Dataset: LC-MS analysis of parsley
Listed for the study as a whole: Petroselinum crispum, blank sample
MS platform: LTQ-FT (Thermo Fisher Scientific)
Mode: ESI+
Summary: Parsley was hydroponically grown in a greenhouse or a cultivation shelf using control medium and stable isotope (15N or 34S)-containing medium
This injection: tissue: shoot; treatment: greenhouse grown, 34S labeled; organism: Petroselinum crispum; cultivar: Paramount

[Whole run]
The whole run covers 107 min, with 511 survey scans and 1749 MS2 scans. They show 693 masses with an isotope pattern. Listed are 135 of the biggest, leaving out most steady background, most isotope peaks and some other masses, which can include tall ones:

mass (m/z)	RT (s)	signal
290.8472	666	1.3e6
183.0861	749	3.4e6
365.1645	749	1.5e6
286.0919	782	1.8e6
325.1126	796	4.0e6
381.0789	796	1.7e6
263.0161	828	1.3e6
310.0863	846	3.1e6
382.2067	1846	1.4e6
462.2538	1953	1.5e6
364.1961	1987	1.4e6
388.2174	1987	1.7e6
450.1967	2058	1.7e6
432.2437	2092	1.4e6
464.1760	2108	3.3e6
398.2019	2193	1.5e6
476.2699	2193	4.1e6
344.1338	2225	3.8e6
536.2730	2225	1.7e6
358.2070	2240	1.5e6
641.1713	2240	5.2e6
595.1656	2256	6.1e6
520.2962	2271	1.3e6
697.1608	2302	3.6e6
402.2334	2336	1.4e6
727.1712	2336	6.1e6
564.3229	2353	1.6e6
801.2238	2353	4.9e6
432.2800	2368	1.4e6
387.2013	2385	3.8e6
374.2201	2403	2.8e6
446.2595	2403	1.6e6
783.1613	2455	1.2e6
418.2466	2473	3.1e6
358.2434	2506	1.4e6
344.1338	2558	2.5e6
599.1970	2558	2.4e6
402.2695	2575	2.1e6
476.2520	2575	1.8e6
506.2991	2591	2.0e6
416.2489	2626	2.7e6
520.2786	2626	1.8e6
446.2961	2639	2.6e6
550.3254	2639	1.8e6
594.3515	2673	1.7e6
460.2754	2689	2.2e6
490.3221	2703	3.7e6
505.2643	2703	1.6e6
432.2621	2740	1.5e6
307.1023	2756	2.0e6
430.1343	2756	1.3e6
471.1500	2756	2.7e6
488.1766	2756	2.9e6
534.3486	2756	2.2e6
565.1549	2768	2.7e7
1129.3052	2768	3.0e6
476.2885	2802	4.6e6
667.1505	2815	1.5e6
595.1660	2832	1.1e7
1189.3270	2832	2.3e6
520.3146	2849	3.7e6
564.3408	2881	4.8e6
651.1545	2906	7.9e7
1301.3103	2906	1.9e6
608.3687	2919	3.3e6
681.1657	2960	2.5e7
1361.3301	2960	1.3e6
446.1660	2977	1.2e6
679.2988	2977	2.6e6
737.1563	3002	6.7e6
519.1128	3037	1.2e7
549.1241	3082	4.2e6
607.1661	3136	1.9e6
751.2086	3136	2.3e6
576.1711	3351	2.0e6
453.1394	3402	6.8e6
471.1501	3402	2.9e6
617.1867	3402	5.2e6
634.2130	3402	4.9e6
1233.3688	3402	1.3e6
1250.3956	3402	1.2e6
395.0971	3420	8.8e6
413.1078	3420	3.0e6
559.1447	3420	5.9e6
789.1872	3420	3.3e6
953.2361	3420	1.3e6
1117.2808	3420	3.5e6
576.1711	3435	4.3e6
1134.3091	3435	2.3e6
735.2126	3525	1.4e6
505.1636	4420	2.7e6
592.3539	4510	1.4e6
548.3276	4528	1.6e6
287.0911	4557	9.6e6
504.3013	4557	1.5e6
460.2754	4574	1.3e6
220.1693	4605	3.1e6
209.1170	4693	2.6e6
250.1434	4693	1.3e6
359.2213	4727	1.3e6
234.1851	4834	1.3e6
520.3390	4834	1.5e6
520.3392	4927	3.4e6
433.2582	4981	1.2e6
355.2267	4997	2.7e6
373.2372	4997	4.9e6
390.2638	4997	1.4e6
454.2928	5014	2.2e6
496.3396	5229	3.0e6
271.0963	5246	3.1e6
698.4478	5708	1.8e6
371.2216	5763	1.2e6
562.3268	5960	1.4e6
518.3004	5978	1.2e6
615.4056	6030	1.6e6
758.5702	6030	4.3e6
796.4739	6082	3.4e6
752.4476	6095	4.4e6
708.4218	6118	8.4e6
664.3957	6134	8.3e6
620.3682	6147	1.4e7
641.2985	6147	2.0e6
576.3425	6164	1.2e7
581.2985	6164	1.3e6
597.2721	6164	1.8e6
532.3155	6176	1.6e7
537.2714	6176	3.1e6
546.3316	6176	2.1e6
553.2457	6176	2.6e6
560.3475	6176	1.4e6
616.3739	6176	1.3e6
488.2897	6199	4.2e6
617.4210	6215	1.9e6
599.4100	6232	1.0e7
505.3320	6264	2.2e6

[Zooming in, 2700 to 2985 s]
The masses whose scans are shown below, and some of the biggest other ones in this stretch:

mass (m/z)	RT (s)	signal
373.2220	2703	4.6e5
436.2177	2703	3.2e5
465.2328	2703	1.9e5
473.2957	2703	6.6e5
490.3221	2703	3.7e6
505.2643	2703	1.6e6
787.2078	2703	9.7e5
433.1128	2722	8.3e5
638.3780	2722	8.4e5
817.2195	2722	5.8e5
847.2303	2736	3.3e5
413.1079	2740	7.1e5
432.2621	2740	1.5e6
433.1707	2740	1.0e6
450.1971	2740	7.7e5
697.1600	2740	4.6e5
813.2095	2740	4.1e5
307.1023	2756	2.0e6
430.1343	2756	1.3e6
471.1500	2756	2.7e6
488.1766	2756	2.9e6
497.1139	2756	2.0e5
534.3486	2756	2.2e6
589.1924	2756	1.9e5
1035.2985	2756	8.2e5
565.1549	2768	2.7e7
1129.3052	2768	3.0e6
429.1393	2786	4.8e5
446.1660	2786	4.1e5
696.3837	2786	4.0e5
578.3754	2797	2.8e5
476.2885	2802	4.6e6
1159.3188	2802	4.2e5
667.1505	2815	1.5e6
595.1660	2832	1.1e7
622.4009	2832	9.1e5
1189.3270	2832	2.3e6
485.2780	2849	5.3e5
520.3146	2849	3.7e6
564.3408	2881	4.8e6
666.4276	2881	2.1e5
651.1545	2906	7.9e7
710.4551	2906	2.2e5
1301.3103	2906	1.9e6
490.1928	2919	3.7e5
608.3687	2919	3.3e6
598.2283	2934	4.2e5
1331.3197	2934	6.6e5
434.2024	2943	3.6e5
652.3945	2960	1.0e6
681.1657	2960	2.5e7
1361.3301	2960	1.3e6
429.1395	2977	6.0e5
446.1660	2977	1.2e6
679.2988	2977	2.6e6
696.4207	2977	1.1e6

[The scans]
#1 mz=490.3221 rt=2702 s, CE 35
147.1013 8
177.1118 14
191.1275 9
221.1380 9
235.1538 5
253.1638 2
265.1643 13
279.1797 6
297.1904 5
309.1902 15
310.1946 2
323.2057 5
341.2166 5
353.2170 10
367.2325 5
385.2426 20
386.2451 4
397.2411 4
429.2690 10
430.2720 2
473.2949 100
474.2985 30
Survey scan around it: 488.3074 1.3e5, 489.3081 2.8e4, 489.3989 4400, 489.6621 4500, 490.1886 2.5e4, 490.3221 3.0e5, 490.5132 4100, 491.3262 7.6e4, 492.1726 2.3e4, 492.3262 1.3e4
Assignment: Best ion formula, uncertain: C21H48NO11+. This ion alone may not settle the call.
Peaks:
147.1013 C7H15O3+
177.1118 C8H17O4+
191.1275 C9H19O4+
221.1380 C10H21O5+
235.1538 C11H23O5+
265.1643 C12H25O6+
297.1904 C13H29O7+
341.2166 C15H33O8+
385.2426 C17H37O9+
429.2690 C19H41O10+ loss of C2H7NO
473.2949 C21H45O11+ loss of NH3

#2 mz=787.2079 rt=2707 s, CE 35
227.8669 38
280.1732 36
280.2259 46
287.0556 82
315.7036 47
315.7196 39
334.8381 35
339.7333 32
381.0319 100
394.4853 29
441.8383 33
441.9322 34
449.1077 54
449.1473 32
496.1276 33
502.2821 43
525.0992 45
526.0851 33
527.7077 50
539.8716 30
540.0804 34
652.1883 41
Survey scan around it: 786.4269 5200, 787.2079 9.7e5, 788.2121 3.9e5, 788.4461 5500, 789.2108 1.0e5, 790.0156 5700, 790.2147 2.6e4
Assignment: Best ion formula, uncertain: C37H39O19+. This scan alone may not settle the call. Some main peaks are unassigned, so the spectrum may be mixed.

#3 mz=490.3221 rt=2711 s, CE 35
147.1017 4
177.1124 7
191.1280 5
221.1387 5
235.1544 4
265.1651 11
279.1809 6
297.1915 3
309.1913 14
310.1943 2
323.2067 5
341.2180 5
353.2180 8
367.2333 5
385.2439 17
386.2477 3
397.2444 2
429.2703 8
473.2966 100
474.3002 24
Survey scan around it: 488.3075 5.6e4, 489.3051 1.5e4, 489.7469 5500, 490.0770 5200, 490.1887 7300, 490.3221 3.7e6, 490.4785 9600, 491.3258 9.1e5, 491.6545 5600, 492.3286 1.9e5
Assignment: Best ion formula, uncertain: C21H48NO11+. This ion alone may not settle the call.
Peaks:
177.1124 C8H17O4+
191.1280 C9H19O4+
221.1387 C10H21O5+
265.1651 C12H25O6+
341.2180 C15H33O8+
385.2439 C17H37O9+
429.2703 C19H41O10+ loss of C2H7NO
473.2966 C21H45O11+ loss of NH3

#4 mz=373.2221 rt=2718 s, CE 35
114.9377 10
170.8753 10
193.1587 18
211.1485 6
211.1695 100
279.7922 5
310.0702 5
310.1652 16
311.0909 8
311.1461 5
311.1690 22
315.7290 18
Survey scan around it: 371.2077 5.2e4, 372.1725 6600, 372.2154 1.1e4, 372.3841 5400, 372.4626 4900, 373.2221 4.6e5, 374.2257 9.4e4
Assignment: Best ion formula, uncertain: C19H33O7+.
Peaks:
193.1587 C13H21O+
211.1485 C16H19+
211.1695 C13H23O2+
Possible structures for C19H32O7 [M+H]+ (probability):
0.18 Megastigm-5-en-4-one 9-glucoside, CC1=C(CCC(C)OC2OC(CO)C(O)C(O)C2O)C(C)(C)CCC1=O
0.82 none of these

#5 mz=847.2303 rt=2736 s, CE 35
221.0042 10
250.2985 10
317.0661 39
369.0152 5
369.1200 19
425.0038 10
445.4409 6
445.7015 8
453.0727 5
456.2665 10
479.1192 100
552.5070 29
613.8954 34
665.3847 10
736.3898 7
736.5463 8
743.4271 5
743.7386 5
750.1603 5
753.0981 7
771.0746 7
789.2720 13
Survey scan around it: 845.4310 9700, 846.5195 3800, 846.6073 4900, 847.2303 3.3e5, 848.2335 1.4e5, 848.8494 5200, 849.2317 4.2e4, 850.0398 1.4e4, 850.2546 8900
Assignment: Best ion formula, uncertain: C39H43O21+.
Peaks:
317.0661 C16H13O7+
453.0727 C12H21O18+
479.1192 C22H23O12+
Possible structures for C39H42O21 [M+H]+ (probability):
0.08 COc1cc(O)c2c(=O)c(OC3OC(CO)C(O)C(O)C3OC3OC(COC(=O)C=Cc4cc(OC)c(O)c(OC)c4)C(O)C(O)C3O)c(-c3ccc(O)c(O)c3)oc2c1 (in silico)
0.03 COc1ccc(-c2oc3cc(O)cc(O)c3c(=O)c2OC2OC(CO)C(O)C(O)C2OC2OC(COC(=O)C=Cc3cc(OC)c(O)c(OC)c3)C(O)C(O)C2O)cc1O (in silico)
0.03 isorhamnetin 3-(6''-(E)-sinapoylsophoroside), COc1cc(-c2oc3cc(O)cc(O)c3c(=O)c2OC2OC(COC(=O)C=Cc3cc(OC)c(O)c(OC)c3)C(O)C(O)C2OC2OC(CO)C(O)C(O)C2O)ccc1O
0.86 none of these

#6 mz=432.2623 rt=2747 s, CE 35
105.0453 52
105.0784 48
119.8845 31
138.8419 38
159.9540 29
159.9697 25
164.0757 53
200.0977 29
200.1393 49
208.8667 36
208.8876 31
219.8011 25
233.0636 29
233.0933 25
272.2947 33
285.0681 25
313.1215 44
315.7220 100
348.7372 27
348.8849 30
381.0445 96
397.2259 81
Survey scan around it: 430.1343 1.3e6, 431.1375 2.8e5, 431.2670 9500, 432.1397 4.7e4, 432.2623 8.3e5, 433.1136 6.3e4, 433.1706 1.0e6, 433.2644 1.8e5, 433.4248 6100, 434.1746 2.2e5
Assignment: Losses from the precursor: H2O + NH3 to 397.2259.

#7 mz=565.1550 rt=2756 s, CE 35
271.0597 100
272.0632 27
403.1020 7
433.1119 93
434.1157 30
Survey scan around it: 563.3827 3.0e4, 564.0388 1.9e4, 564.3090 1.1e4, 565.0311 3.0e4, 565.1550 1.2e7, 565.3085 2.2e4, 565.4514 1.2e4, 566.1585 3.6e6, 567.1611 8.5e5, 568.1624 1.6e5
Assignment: Ion formula C26H29O14+; adduct and structure open.
Peaks:
271.0597 C15H11O5+
403.1020 C20H19O9+
433.1119 C21H21O10+

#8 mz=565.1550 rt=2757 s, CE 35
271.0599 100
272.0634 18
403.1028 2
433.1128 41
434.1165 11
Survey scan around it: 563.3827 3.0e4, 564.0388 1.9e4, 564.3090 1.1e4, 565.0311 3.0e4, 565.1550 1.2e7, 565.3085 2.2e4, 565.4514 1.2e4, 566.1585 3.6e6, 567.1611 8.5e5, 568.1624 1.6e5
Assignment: Ion formula C26H29O14+; adduct and structure open.
Peaks:
271.0599 C15H11O5+
433.1128 C21H21O10+

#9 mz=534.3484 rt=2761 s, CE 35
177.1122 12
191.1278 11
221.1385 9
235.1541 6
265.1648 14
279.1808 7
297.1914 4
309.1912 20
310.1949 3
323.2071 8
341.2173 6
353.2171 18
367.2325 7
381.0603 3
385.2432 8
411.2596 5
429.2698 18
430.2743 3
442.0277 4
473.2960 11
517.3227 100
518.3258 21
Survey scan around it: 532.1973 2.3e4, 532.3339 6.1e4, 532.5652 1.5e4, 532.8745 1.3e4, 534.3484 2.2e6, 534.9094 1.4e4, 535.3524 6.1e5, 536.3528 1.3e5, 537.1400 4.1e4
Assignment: Losses from the precursor: NH3 to 517.3227.

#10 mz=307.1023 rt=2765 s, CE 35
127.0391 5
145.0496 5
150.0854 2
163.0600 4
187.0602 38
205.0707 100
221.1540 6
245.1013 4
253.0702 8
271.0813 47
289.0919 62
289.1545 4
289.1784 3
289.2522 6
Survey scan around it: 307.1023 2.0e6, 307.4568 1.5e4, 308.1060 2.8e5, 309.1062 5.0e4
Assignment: Ion formula C12H19O9+; adduct and structure open.
Peaks:
127.0391 C6H7O3+
145.0496 C6H9O4+
187.0602 C8H11O5+
205.0707 C8H13O6+
253.0702 C12H13O6+ loss of 3 H2O
271.0813 C12H15O7+ loss of 2 H2O
289.0919 C12H17O8+ loss of H2O

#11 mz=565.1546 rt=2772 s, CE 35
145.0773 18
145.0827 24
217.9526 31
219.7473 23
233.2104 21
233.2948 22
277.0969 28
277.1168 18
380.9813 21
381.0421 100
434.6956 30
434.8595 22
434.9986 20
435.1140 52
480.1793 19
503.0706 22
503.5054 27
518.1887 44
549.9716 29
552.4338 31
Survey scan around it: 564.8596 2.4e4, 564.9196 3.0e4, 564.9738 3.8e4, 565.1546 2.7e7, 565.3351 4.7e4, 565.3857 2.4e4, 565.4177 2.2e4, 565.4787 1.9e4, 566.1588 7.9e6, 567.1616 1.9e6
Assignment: Ion formula C26H29O14+; adduct and structure open. This scan alone may not settle the call. Some main peaks are unassigned, so the spectrum may be mixed.

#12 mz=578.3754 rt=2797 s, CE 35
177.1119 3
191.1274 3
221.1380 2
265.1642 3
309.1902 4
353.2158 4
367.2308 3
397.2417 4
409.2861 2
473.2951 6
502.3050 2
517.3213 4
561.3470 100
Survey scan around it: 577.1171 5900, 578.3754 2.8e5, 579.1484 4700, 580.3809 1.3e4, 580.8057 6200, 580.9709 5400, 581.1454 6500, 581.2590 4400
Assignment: Not annotated.

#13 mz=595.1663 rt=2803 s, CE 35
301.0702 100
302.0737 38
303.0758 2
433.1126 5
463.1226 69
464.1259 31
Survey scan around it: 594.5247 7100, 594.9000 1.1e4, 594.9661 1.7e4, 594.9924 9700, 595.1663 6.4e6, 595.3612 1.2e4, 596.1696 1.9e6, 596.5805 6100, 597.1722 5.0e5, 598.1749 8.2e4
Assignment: Ion formula C27H31O15+; adduct and structure open.
Peaks:
301.0702 C16H13O6+
433.1126 C21H21O10+
463.1226 C22H23O11+

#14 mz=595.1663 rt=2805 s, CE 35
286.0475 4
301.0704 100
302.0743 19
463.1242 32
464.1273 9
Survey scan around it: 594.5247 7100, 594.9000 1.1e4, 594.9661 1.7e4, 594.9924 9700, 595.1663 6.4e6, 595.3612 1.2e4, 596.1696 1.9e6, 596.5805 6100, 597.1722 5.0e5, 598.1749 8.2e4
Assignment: Ion formula C27H31O15+; adduct and structure open.
Peaks:
301.0704 C16H13O6+
463.1242 C22H23O11+
Possible structures (probability):
0.12 COc1cc(OC2OC(COC3OCC(O)C(O)C3O)C(O)C(O)C2O)c2c(-c3ccc(O)c(O)c3)cc(=O)oc2c1 as [M+H]+
0.09 Peonidin 3-O-sambubioside, COc1cc(-c2[o+]c3cc(O)cc(O)c3cc2OC2OC(CO)C(O)C(O)C2OC2OCC(O)C(O)C2O)ccc1O as [M]+
0.04 3'-Methoxyapiin, COc1cc(-c2cc(=O)c3c(O)cc(OC4OC(CO)C(O)C(O)C4OC4OCC(O)(CO)C4O)cc3o2)ccc1O as [M+H]+
0.75 none of these

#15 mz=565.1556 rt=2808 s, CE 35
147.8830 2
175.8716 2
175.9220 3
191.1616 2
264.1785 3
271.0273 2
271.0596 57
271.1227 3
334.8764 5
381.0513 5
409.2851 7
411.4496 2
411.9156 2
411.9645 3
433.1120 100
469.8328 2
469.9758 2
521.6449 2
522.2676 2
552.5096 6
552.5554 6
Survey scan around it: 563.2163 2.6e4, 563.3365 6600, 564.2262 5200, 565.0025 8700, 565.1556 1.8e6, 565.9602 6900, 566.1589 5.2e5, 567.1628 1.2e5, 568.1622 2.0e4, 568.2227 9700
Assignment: Ion formula C26H29O14+; adduct and structure open. This scan alone may not settle the call.
Peaks:
271.0596 C15H11O5+
433.1120 C21H21O10+

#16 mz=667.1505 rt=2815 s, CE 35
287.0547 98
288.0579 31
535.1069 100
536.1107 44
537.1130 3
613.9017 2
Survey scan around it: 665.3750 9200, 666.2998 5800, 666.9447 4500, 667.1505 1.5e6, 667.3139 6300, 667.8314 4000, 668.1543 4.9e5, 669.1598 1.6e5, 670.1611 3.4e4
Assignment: Ion formula C29H31O18+; adduct and structure open.
Peaks:
287.0547 C15H11O6+
535.1069 C24H23O14+

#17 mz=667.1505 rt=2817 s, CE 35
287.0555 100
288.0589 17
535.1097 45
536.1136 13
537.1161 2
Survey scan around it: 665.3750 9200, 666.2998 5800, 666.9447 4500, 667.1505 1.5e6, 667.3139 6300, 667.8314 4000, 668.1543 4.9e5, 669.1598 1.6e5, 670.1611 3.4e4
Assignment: Ion formula C29H31O18+; adduct and structure open.
Peaks:
287.0555 C15H11O6+
535.1097 C24H23O14+

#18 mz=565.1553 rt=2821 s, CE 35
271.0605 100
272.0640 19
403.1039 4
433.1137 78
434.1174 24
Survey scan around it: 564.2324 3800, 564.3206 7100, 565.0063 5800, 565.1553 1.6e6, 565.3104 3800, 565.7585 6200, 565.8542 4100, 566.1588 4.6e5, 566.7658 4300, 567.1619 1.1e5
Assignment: Ion formula C26H29O14+; adduct and structure open.
Peaks:
271.0605 C15H11O5+
403.1039 C20H19O9+
433.1137 C21H21O10+

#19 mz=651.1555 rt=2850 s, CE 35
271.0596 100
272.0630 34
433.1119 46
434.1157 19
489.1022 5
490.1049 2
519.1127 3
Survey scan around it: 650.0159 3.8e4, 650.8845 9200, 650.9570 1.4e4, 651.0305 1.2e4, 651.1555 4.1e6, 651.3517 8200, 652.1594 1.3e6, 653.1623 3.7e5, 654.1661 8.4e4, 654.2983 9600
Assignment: Best ion formula, uncertain: C29H31O17+.
Peaks:
271.0596 C15H11O5+
433.1119 C21H21O10+
489.1022 C23H21O12+

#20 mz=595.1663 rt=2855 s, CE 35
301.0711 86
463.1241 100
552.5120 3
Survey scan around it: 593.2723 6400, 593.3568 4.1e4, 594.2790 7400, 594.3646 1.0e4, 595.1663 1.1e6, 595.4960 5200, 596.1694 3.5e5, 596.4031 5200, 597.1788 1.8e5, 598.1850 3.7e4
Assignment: Ion formula C27H31O15+; adduct and structure open.
Peaks:
301.0711 C16H13O6+
463.1241 C22H23O11+

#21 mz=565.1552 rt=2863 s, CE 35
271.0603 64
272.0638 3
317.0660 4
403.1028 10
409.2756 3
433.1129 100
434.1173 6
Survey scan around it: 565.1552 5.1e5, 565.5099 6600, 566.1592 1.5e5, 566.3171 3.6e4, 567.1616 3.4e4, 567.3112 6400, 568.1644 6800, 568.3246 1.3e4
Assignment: Ion formula C26H29O14+; adduct and structure open.
Peaks:
271.0603 C15H11O5+
403.1028 C20H19O9+
433.1129 C21H21O10+

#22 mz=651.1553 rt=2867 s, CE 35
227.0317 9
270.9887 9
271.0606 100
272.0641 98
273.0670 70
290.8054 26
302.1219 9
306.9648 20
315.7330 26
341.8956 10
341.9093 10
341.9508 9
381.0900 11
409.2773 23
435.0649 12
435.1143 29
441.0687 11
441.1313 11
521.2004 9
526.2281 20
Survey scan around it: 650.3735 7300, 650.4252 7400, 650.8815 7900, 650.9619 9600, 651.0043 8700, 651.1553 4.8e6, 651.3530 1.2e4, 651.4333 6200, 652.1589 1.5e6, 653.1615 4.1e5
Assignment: Ion formula C29H31O17+; adduct and structure open. This scan alone may not settle the call.

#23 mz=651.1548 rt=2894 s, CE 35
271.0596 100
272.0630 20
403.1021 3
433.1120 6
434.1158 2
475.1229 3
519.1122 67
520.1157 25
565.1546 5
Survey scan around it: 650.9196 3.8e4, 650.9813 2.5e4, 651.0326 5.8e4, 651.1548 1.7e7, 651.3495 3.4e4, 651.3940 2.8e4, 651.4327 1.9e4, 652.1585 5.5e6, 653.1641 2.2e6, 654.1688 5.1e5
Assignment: Ion C29H31O17+, likely [M+H]+ of C29H30O17; structure open.
Peaks:
271.0596 C15H11O5+
433.1120 C21H21O10+
519.1122 C24H23O13+
565.1546 C26H29O14+ loss of C3H2O3

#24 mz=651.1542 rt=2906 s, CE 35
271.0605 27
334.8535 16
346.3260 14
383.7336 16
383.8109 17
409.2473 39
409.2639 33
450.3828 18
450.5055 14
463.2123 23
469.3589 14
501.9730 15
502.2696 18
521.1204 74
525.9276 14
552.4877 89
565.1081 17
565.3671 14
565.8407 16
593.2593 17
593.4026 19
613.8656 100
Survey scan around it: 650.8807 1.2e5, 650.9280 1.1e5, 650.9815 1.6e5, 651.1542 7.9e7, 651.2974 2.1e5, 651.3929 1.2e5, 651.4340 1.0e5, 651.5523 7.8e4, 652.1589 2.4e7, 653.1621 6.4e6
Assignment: Ion formula C29H31O17+; adduct and structure open. This scan alone may not settle the call. Some main peaks are unassigned, so the spectrum may be mixed.

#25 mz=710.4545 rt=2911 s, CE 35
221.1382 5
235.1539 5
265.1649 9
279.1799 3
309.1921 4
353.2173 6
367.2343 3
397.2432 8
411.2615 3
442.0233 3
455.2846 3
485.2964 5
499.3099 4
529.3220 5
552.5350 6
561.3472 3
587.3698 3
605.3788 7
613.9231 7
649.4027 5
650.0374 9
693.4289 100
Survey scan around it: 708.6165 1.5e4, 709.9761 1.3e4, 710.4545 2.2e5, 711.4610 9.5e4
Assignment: Losses from the precursor: NH3 to 693.4289. Formula candidates: C35H65N3NaO10+, score 0.16.

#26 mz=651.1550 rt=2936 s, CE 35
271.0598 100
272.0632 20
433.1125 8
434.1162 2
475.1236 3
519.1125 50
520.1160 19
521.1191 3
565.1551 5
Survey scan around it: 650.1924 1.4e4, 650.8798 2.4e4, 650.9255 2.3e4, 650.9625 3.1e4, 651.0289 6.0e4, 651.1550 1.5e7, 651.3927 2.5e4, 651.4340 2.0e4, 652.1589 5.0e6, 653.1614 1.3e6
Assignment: Ion C29H31O17+, likely [M+H]+ of C29H30O17; structure open.
Peaks:
271.0598 C15H11O5+
433.1125 C21H21O10+
519.1125 C24H23O13+
565.1551 C26H29O14+ loss of C3H2O3

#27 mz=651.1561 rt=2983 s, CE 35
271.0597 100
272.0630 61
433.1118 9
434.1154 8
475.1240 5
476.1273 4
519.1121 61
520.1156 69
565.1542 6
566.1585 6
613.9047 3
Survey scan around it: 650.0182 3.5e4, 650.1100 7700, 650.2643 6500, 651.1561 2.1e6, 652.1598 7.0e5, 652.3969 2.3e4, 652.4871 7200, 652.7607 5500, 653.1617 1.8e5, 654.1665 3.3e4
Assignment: Ion C29H31O17+, likely [M+H]+ of C29H30O17; structure open.
Peaks:
271.0597 C15H11O5+
433.1118 C21H21O10+
475.1240 C23H23O11+
519.1121 C24H23O13+
565.1542 C26H29O14+ loss of C3H2O3

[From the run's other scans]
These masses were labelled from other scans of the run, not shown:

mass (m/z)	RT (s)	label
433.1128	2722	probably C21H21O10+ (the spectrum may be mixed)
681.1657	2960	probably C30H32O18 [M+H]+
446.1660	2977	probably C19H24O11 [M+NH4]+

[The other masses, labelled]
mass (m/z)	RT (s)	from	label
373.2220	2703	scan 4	tentatively C19H33O7+
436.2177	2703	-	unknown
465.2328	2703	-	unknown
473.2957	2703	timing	probably an in-source fragment of the molecule that gives 490.3221 (tentatively C21H48NO11+), in a PEG-type series, so probably a contaminant
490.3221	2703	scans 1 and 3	tentatively C21H48NO11+, in a PEG-type series, so probably a contaminant
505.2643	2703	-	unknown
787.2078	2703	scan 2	tentatively C37H39O19+ (the spectrum may be mixed)
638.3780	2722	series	likely an ethoxylated polymer, in a series 44.026 Da apart in neutral mass
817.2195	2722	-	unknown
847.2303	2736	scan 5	tentatively C39H43O21+
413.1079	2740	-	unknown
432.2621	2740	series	likely an ethoxylated polymer, in a series 44.026 Da apart in neutral mass
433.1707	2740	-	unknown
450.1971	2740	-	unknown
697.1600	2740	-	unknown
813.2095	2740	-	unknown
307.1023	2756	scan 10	C12H19O9+
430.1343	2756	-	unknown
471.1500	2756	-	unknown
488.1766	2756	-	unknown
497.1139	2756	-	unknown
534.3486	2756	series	likely an ethoxylated polymer, in a series 44.026 Da apart in neutral mass
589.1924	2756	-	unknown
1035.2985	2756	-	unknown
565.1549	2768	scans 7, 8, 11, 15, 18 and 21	C26H29O14+
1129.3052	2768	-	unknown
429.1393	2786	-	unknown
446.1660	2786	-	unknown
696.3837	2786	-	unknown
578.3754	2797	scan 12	unknown
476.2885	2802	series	likely an ethoxylated polymer, in a series 44.026 Da apart in neutral mass
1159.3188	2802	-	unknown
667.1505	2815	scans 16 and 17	C29H31O18+
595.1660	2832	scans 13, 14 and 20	C27H31O15+
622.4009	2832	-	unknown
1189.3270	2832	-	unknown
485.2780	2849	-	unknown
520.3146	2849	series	likely an ethoxylated polymer, in a series 44.026 Da apart in neutral mass
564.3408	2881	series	likely an ethoxylated polymer, in a series 44.026 Da apart in neutral mass
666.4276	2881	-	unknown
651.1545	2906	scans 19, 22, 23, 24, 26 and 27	probably C29H30O17 [M+H]+
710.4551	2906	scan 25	unknown
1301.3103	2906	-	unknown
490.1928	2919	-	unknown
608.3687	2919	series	likely an ethoxylated polymer, in a series 44.026 Da apart in neutral mass
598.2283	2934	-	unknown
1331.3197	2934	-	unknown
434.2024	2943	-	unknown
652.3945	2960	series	likely an ethoxylated polymer, in a series 44.026 Da apart in neutral mass
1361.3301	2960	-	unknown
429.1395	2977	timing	probably [M+H]+ of the molecule that gives 446.1660 (C19H24O11)
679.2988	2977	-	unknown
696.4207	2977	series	likely an ethoxylated polymer, in a series 44.026 Da apart in neutral mass

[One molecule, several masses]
- At 2977 s, 2 masses probably come from one molecule, C19H24O11: 446.1660 [M+NH4]+ and 429.1395 [M+H]+.